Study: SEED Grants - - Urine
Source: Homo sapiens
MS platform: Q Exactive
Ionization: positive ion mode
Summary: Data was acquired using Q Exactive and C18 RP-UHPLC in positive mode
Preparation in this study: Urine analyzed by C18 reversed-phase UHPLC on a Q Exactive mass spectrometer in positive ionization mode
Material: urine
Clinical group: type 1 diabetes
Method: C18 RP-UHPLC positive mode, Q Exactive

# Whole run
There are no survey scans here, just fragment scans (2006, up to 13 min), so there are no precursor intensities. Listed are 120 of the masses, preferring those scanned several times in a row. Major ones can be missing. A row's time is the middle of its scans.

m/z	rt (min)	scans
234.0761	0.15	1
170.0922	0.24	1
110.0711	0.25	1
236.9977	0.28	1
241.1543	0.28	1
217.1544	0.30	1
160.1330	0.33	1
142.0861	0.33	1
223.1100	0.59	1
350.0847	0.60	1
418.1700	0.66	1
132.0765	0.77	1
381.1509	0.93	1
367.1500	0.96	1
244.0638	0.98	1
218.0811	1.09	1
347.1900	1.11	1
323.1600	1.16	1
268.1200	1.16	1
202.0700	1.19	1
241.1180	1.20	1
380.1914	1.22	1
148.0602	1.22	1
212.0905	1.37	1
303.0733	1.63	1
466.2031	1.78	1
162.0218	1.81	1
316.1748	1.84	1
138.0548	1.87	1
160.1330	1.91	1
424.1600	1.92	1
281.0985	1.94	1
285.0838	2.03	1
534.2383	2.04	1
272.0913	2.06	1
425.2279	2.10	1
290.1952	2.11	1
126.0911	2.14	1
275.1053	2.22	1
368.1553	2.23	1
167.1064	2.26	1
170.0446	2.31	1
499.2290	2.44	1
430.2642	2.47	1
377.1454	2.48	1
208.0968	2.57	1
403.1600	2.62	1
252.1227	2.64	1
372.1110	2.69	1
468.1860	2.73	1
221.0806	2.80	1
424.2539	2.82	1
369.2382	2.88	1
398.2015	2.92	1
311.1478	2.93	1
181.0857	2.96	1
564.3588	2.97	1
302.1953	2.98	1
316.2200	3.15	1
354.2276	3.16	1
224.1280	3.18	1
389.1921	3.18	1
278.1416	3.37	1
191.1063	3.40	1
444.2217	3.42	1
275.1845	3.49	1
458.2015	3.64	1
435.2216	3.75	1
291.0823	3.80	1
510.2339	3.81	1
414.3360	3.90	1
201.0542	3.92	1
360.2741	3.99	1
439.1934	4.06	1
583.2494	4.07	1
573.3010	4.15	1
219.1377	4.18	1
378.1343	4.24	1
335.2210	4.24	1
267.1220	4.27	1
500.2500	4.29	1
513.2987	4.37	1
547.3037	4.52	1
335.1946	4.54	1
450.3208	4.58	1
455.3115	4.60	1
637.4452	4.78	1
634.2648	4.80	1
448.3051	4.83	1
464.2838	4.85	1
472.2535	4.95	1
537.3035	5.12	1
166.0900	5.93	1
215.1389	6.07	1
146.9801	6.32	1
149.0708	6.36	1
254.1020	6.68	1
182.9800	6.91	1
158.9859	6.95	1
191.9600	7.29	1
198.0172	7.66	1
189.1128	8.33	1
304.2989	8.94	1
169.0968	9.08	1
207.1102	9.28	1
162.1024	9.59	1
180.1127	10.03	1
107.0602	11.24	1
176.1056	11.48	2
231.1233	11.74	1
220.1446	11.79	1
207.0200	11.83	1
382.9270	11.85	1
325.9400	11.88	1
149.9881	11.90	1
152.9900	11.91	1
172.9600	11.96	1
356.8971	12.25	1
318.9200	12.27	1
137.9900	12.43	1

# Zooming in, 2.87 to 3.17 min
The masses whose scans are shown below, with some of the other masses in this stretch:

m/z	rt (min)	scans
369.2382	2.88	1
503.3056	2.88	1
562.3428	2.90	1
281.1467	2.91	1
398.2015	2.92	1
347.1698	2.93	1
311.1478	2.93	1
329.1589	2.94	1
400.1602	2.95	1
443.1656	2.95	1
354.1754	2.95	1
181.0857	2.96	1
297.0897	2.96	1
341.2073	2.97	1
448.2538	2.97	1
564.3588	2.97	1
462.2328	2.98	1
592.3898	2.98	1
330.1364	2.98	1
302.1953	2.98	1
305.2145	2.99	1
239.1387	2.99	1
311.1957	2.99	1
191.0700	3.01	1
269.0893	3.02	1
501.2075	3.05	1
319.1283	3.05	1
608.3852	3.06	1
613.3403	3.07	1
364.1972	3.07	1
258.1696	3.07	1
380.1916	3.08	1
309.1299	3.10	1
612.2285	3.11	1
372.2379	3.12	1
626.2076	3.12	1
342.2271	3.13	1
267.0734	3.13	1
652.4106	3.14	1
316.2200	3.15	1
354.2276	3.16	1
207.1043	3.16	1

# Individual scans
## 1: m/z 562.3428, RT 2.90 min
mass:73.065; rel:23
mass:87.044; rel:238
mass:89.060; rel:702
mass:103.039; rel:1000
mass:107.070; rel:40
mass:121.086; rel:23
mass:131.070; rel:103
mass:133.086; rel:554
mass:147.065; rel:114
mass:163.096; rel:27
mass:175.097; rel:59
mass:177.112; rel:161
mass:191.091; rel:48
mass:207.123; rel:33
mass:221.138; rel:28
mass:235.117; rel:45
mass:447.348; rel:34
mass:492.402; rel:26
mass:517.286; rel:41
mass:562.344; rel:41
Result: C24H52NO13+; most likely C24H48O13 as [M+NH4]+. No structure assigned.
Candidates for C24H48O13 [M+NH4]+, with the chance of each: 19% CCOC(=O)COCCOCCOCCOCCOCCOCCOCCOCCOCCOCCO (in silico); 3% COC(=O)CCOCCOCCOCCOCCOCCOCCOCCOCCOCCOCCO; 78% something else
Assigned peaks: 87.044 C4H7O2+; 89.060 C4H9O2+; 103.039 C4H7O3+; 131.070 C6H11O3+; 133.086 C6H13O3+; 147.065 C6H11O4+; 175.097 C8H15O4+; 177.112 C8H17O4+; 191.091 C8H15O5+; 235.117 C10H19O6+; 517.286 C22H45O13+; 562.344 C24H52NO13+ precursor

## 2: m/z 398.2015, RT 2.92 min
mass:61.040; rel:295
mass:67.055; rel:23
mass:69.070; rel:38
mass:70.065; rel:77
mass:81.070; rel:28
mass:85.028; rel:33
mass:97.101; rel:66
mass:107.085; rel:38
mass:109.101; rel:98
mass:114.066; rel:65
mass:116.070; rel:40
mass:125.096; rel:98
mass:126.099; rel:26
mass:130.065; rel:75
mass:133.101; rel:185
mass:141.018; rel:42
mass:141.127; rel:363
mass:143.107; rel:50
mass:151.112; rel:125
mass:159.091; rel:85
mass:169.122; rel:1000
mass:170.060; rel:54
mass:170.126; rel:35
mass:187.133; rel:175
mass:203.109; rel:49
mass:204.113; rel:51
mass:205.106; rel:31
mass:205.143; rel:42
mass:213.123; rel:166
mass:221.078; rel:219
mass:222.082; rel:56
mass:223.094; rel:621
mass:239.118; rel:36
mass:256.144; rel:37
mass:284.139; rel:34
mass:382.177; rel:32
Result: C16H32NO10+; most likely C16H28O10 as [M+NH4]+. No structure assigned.
Assigned peaks: 97.101 C7H13+; 109.101 C8H13+; 125.096 C8H13O+; 133.101 C10H13+; 141.018 C6H5O4+; 141.127 C9H17O+; 143.107 C8H15O2+; 151.112 C10H15O+; 169.122 C10H17O2+; 170.060 C11H8NO+; 187.133 C10H19O3+; 205.143 C10H21O4+

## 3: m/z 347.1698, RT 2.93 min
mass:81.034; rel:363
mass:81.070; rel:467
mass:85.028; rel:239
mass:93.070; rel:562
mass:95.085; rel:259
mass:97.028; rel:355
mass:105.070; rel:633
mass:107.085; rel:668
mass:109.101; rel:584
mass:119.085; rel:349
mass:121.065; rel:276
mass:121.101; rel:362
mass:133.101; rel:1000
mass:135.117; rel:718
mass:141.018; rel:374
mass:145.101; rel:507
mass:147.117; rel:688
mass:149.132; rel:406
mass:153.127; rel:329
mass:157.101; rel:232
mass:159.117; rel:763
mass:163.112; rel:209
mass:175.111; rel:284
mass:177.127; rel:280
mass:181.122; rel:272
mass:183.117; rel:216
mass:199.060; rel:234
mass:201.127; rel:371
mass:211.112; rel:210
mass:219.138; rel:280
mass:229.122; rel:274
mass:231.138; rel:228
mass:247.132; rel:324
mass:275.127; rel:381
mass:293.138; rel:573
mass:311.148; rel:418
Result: Composition C16H27O8+; not identified further.
Assigned peaks: 81.034 C5H5O+; 81.070 C6H9+; 85.028 C4H5O2+; 93.070 C7H9+; 95.085 C7H11+; 97.028 C5H5O2+; 105.070 C8H9+; 107.085 C8H11+; 109.101 C8H13+; 119.085 C9H11+; 121.065 C8H9O+; 121.101 C9H13+; 133.101 C10H13+; 135.117 C10H15+; 141.018 C6H5O4+; 145.101 C11H13+; 147.117 C11H15+; 149.132 C11H17+; 153.127 C10H17O+; 157.101 C12H13+; 159.117 C12H15+; 163.112 C11H15O+; 175.111 C12H15O+; 177.127 C12H17O+; 181.122 C11H17O2+; 183.117 C14H15+; 199.060 C9H11O5+; 201.127 C14H17O+; 211.112 C15H15O+; 219.138 C14H19O2+; 229.122 C15H17O2+; 231.138 C15H19O2+; 247.132 C15H19O3+; 275.127 C16H19O4+; 293.138 C16H21O5+; 311.148 C16H23O6+

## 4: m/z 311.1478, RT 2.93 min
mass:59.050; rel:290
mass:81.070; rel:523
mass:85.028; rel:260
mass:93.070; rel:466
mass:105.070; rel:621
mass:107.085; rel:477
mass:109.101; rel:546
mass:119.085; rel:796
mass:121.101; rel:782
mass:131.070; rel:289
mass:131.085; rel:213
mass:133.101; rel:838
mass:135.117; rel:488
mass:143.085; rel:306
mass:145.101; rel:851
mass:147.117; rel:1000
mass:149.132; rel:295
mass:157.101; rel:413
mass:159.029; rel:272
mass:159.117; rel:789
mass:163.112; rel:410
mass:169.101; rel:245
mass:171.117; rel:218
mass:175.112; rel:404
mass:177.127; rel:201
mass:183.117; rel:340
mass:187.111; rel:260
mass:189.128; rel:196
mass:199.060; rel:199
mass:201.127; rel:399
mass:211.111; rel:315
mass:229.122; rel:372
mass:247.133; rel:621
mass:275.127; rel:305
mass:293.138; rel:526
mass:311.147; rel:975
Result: Precursor ion composition C16H23O6+; no structure assigned.
Assigned peaks: 59.050 C3H7O+; 81.070 C6H9+; 85.028 C4H5O2+; 93.070 C7H9+; 105.070 C8H9+; 107.085 C8H11+; 109.101 C8H13+; 119.085 C9H11+; 121.101 C9H13+; 131.070 C6H11O3+; 131.085 C10H11+; 133.101 C10H13+; 135.117 C10H15+; 143.085 C11H11+; 145.101 C11H13+; 147.117 C11H15+; 149.132 C11H17+; 157.101 C12H13+; 159.029 C6H7O5+; 159.117 C12H15+; 163.112 C11H15O+; 169.101 C13H13+; 171.117 C13H15+; 175.112 C12H15O+; 177.127 C12H17O+; 183.117 C14H15+; 187.111 C13H15O+; 189.128 C13H17O+; 199.060 C9H11O5+; 201.127 C14H17O+; 211.111 C15H15O+; 229.122 C15H17O2+; 247.133 C15H19O3+; 275.127 C16H19O4+; 293.138 C16H21O5+; 311.147 C16H23O6+ precursor

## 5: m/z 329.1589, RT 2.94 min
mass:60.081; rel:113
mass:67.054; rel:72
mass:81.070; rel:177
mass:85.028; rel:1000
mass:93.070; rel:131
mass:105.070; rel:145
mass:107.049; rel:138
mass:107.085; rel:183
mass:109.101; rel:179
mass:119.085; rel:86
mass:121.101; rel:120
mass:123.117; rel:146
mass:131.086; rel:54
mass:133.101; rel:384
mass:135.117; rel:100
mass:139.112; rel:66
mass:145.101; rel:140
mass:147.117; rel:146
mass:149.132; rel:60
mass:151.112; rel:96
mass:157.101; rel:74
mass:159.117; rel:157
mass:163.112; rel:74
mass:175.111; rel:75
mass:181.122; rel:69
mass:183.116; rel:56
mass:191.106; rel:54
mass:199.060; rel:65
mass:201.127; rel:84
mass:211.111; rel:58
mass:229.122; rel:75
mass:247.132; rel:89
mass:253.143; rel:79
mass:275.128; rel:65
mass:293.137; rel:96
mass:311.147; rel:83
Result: Composition C16H25O7+; not identified further.
Assigned peaks: 67.054 C5H7+; 81.070 C6H9+; 85.028 C4H5O2+; 93.070 C7H9+; 105.070 C8H9+; 107.049 C7H7O+; 107.085 C8H11+; 109.101 C8H13+; 119.085 C9H11+; 121.101 C9H13+; 123.117 C9H15+; 131.086 C10H11+; 133.101 C10H13+; 135.117 C10H15+; 139.112 C9H15O+; 145.101 C11H13+; 147.117 C11H15+; 149.132 C11H17+; 151.112 C10H15O+; 157.101 C12H13+; 159.117 C12H15+; 163.112 C11H15O+; 175.111 C12H15O+; 181.122 C11H17O2+; 183.116 C14H15+; 191.106 C12H15O2+; 199.060 C9H11O5+; 201.127 C14H17O+; 211.111 C15H15O+; 229.122 C15H17O2+; 247.132 C15H19O3+; 253.143 C14H21O4+; 275.128 C16H19O4+; 293.137 C16H21O5+

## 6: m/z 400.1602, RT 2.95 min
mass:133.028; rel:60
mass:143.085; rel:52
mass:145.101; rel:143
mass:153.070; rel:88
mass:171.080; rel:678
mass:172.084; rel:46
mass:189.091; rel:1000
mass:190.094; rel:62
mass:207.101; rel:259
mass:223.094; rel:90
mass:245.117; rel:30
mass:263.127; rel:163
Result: [M+NH4]+ of C18H22O9; a weak lead is CC(CCC1OC(=O)c2ccccc21)OC1OC(C(=O)O)C(O)C(O)C1O or something close to it.
Candidates for C18H22O9 [M+NH4]+, with the chance of each: 41% CC(CCC1OC(=O)c2ccccc21)OC1OC(C(=O)O)C(O)C(O)C1O; 4% CCCCC1(OC2OC(C(=O)O)C(O)C(O)C2O)OC(=O)c2ccccc21; 55% something else
Assigned peaks: 133.028 C8H5O2+; 143.085 C11H11+; 145.101 C11H13+; 153.070 C12H9+; 171.080 C12H11O+; 189.091 C12H13O2+; 207.101 C12H15O3+; 263.127 C15H19O4+

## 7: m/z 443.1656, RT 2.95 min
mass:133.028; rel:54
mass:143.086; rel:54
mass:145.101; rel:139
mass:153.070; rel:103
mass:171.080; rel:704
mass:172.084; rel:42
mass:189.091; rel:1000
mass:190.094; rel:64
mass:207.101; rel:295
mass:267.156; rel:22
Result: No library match. Candidate ion formulas, none certain: C19H27N2O10+, score 0.73. Top candidate: [M+H]+ of C19H26N2O10. Under C19H27N2O10+: assigned product ions: 207.101 C12H15O3+, 189.091 C12H13O2+, 171.080 C12H11O+, 153.070 C12H9+, 145.101 C11H13+, 143.086 C11H11+, 133.028 C8H5O2+.

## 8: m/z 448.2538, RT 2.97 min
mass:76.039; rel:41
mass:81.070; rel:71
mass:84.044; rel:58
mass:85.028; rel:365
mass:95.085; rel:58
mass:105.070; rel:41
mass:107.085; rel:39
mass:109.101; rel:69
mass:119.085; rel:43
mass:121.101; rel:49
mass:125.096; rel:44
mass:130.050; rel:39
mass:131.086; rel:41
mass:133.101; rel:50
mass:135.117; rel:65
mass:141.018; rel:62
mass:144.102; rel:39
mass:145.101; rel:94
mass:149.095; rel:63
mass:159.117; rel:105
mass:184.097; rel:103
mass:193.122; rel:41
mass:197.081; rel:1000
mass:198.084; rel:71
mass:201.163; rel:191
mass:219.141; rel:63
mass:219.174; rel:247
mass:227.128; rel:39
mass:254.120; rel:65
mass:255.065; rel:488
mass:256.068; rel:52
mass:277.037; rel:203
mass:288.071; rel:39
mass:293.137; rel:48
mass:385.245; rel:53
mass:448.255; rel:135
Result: Composition C21H38NO9+; not identified further. A better scan would help confirm this.
Assigned peaks: 76.039 C2H6NO2+; 81.070 C6H9+; 84.044 C4H6NO+; 85.028 C4H5O2+; 95.085 C7H11+; 105.070 C8H9+; 109.101 C8H13+; 119.085 C9H11+; 121.101 C9H13+; 125.096 C8H13O+; 131.086 C10H11+; 133.101 C10H13+; 135.117 C10H15+; 141.018 C6H5O4+; 145.101 C11H13+; 149.095 C10H13O+; 159.117 C12H15+; 184.097 C9H14NO3+; 193.122 C12H17O2+; 197.081 C10H13O4+; 201.163 C15H21+; 219.174 C15H23O+; 448.255 C21H38NO9+ precursor

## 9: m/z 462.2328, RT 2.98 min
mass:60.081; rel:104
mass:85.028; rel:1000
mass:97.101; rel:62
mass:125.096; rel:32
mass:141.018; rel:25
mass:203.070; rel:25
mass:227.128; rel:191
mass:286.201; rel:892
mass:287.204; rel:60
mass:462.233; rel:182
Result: Composition C21H36NO10+; not identified further.
Assigned peaks: 60.081 C3H10N+; 85.028 C4H5O2+; 97.101 C7H13+; 227.128 C12H19O4+; 286.201 C15H28NO4+; 462.233 C21H36NO10+ precursor

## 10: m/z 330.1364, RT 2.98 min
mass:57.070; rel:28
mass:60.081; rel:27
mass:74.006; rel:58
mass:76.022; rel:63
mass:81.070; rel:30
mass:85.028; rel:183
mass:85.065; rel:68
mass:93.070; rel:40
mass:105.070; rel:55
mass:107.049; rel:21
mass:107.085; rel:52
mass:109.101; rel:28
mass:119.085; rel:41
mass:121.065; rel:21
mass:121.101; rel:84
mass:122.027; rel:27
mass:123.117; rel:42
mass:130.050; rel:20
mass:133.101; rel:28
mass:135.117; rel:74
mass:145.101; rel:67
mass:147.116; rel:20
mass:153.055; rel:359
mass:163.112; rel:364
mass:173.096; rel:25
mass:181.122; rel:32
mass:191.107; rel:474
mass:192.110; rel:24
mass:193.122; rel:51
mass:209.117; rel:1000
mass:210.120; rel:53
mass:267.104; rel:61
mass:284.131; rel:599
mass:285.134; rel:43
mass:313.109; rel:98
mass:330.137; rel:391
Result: C15H24NO5S+; most likely C15H23NO5S as [M+H]+. No structure assigned.
Assigned peaks: 74.006 C2H4NS+; 76.022 C2H6NS+; 85.028 C4H5O2+; 85.065 C5H9O+; 93.070 C7H9+; 105.070 C8H9+; 107.085 C8H11+; 119.085 C9H11+; 121.101 C9H13+; 123.117 C9H15+; 135.117 C10H15+; 145.101 C11H13+; 153.055 C8H9O3+; 163.112 C11H15O+; 191.107 C12H15O2+; 193.122 C12H17O2+; 209.117 C12H17O3+; 267.104 C14H19O3S+; 284.131 C14H22NO3S+; 313.109 C15H21O5S+; 330.137 C15H24NO5S+ precursor

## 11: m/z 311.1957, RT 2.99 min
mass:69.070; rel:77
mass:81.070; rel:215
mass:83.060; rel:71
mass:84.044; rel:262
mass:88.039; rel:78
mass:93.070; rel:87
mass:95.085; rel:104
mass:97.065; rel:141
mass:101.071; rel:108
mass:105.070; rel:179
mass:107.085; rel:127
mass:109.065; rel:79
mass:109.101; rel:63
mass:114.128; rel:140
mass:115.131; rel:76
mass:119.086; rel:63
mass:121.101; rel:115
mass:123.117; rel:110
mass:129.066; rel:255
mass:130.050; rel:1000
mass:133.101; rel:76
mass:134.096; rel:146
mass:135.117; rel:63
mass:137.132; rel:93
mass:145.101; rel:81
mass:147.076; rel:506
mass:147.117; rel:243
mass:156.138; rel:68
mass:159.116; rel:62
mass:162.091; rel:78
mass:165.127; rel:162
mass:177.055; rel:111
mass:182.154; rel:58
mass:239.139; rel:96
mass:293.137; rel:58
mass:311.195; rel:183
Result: C16H27N2O4+; most likely C16H26N2O4 as [M+H]+. No structure assigned. Likely class: Carboxylic acids and derivatives.
Assigned peaks: 69.070 C5H9+; 81.070 C6H9+; 83.060 C4H7N2+; 84.044 C4H6NO+; 88.039 C3H6NO2+; 93.070 C7H9+; 95.085 C7H11+; 97.065 C6H9O+; 101.071 C4H9N2O+; 105.070 C8H9+; 107.085 C8H11+; 109.065 C7H9O+; 109.101 C8H13+; 114.128 C7H16N+; 119.086 C9H11+; 121.101 C9H13+; 123.117 C9H15+; 129.066 C5H9N2O2+; 130.050 C5H8NO3+; 133.101 C10H13+; 134.096 C9H12N+; 135.117 C10H15+; 137.132 C10H17+; 145.101 C11H13+; 147.076 C5H11N2O3+; 147.117 C11H15+; 156.138 C9H18NO+; 159.116 C12H15+; 162.091 C10H12NO+; 165.127 C11H17O+; 182.154 C11H20NO+; 239.139 C12H19N2O3+; 311.195 C16H27N2O4+ precursor

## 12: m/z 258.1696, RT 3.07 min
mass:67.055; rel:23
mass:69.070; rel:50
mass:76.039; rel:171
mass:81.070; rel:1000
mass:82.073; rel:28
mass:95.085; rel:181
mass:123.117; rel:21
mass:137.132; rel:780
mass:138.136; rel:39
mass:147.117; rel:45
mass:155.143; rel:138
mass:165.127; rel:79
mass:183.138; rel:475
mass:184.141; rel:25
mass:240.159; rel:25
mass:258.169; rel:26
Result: C13H24NO4+; most likely C13H23NO4 as [M+H]+. No structure assigned.
Assigned peaks: 69.070 C5H9+; 76.039 C2H6NO2+; 81.070 C6H9+; 95.085 C7H11+; 137.132 C10H17+; 147.117 C11H15+; 155.143 C10H19O+; 165.127 C11H17O+; 183.138 C11H19O2+; 258.169 C13H24NO4+ precursor

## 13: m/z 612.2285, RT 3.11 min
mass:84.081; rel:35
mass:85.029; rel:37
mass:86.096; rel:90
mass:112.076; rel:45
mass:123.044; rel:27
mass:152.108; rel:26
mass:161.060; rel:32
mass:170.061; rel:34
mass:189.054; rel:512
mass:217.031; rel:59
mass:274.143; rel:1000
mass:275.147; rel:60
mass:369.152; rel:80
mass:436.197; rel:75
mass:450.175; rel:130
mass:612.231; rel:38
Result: C28H38NO14+; most likely C28H37NO14 as [M+H]+. No structure assigned.
Assigned peaks: 86.096 C5H12N+; 112.076 C6H10NO+; 189.054 C11H9O3+; 274.143 C16H20NO3+; 436.197 C22H30NO8+; 450.175 C22H28NO9+; 612.231 C28H38NO14+ precursor

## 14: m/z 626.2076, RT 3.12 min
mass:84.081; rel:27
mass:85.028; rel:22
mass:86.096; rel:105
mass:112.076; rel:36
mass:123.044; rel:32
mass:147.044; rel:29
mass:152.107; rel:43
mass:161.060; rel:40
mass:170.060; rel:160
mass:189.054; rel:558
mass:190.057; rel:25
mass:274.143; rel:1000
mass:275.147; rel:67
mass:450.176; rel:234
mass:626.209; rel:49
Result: C28H36NO15+; most likely C28H35NO15 as [M+H]+. No structure assigned.
Assigned peaks: 86.096 C5H12N+; 152.107 C9H14NO+; 161.060 C10H9O2+; 170.060 C11H8NO+; 189.054 C11H9O3+; 274.143 C16H20NO3+; 450.176 C22H28NO9+; 626.209 C28H36NO15+ precursor

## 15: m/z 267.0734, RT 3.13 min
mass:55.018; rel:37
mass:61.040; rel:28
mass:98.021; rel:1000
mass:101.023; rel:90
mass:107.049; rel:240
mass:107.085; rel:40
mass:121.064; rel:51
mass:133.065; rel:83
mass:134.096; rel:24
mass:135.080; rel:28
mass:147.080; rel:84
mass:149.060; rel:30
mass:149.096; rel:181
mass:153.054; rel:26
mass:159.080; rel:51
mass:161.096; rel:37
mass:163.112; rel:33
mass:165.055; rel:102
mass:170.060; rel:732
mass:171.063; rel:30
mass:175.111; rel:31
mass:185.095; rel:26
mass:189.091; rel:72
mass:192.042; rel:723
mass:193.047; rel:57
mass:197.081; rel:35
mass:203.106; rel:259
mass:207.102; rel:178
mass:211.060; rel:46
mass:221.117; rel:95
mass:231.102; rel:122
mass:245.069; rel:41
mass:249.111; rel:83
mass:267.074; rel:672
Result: C13H12N2NaO3+; most likely C13H12N2O3 as [M+Na]+. No structure assigned.
Candidates for C13H12N2O3 [M+Na]+, with the chance of each: 18% Indolyl-3-acryloylglycine, O=C(O)CNC(=O)C=Cc1c[nH]c2ccccc12; 18% 2-[3-(1H-indol-2-yl)prop-2-enoylamino]acetic acid, O=C(O)CNC(=O)C=Cc1cc2ccccc2[nH]1; 64% something else
Assigned peaks: 98.021 C2H5NNaO2+; 101.023 C4H5O3+; 107.049 C7H7O+; 121.064 C8H9O+; 133.065 C9H9O+; 147.080 C10H11O+; 159.080 C11H11O+; 165.055 C9H9O3+; 170.060 C11H8NO+; 192.042 C11H7NNaO+; 267.074 C13H12N2NaO3+ precursor

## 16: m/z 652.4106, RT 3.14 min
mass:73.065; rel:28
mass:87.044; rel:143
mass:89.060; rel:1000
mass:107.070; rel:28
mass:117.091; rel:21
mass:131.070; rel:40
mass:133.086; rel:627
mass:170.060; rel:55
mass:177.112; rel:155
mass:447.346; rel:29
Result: [M+NH4]+ of C28H58O15. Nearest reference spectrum HO-PEG14-OH, OCCOCCOCCOCCOCCOCCOCCOCCOCCOCCOCCOCCOCCOCCO; the fit is partial, so an isomer is as likely.
Assigned peaks: 73.065 C4H9O+; 87.044 C4H7O2+; 89.060 C4H9O2+; 117.091 C6H13O2+; 131.070 C6H11O3+; 133.086 C6H13O3+; 177.112 C8H17O4+

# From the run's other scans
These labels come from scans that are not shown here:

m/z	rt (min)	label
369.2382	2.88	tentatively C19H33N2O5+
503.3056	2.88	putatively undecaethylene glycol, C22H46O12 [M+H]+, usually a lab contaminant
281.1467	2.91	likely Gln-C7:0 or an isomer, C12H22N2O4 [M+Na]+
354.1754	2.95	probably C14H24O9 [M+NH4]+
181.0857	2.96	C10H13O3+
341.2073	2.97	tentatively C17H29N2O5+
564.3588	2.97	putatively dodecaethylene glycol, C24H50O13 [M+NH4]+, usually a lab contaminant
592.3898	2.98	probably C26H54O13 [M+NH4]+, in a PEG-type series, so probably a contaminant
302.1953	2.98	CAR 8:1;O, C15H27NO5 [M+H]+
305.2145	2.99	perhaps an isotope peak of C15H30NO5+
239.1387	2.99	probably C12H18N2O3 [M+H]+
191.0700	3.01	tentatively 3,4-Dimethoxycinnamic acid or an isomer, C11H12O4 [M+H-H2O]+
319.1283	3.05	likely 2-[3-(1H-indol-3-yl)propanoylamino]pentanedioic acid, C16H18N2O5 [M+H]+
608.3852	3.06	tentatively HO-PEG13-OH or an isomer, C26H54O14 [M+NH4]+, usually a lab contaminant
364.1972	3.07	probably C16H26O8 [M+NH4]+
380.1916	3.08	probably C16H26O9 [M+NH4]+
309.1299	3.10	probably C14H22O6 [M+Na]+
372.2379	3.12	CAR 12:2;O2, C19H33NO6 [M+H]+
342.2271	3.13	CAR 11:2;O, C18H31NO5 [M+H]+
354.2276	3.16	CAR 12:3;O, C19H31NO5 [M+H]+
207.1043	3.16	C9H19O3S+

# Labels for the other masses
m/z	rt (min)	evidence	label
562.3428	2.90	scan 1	probably C24H48O13 [M+NH4]+
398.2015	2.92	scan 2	probably C16H28O10 [M+NH4]+
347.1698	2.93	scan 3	C16H27O8+
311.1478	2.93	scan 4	C16H23O6+
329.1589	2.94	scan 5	C16H25O7+
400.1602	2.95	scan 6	tentatively CC(CCC1OC(=O)c2ccccc21)OC1OC(C(=O)O)C(O)C(O)C1O or an isomer, C18H22O9 [M+NH4]+
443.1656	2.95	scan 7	unknown
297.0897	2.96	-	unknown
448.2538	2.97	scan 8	probably C21H38NO9+
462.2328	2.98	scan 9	C21H36NO10+
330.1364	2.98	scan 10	probably C15H23NO5S [M+H]+
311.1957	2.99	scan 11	probably C16H26N2O4 [M+H]+
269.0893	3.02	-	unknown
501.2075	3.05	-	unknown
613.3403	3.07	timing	probably [M+Na]+ of the molecule that gives 608.3852 (tentatively HO-PEG13-OH or an isomer), usually a lab contaminant
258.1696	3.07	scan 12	probably C13H23NO4 [M+H]+
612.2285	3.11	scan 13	probably C28H37NO14 [M+H]+
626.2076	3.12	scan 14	probably C28H35NO15 [M+H]+
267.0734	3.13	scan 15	probably C13H12N2O3 [M+Na]+
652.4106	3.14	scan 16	tentatively HO-PEG14-OH or an isomer, C28H58O15 [M+NH4]+, usually a lab contaminant
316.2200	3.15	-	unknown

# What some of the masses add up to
- At 3.06 min, 2 masses probably come from one molecule, tentatively HO-PEG13-OH or an isomer (C26H54O14), usually a lab contaminant: 608.3852 [M+NH4]+ and 613.3403 [M+Na]+.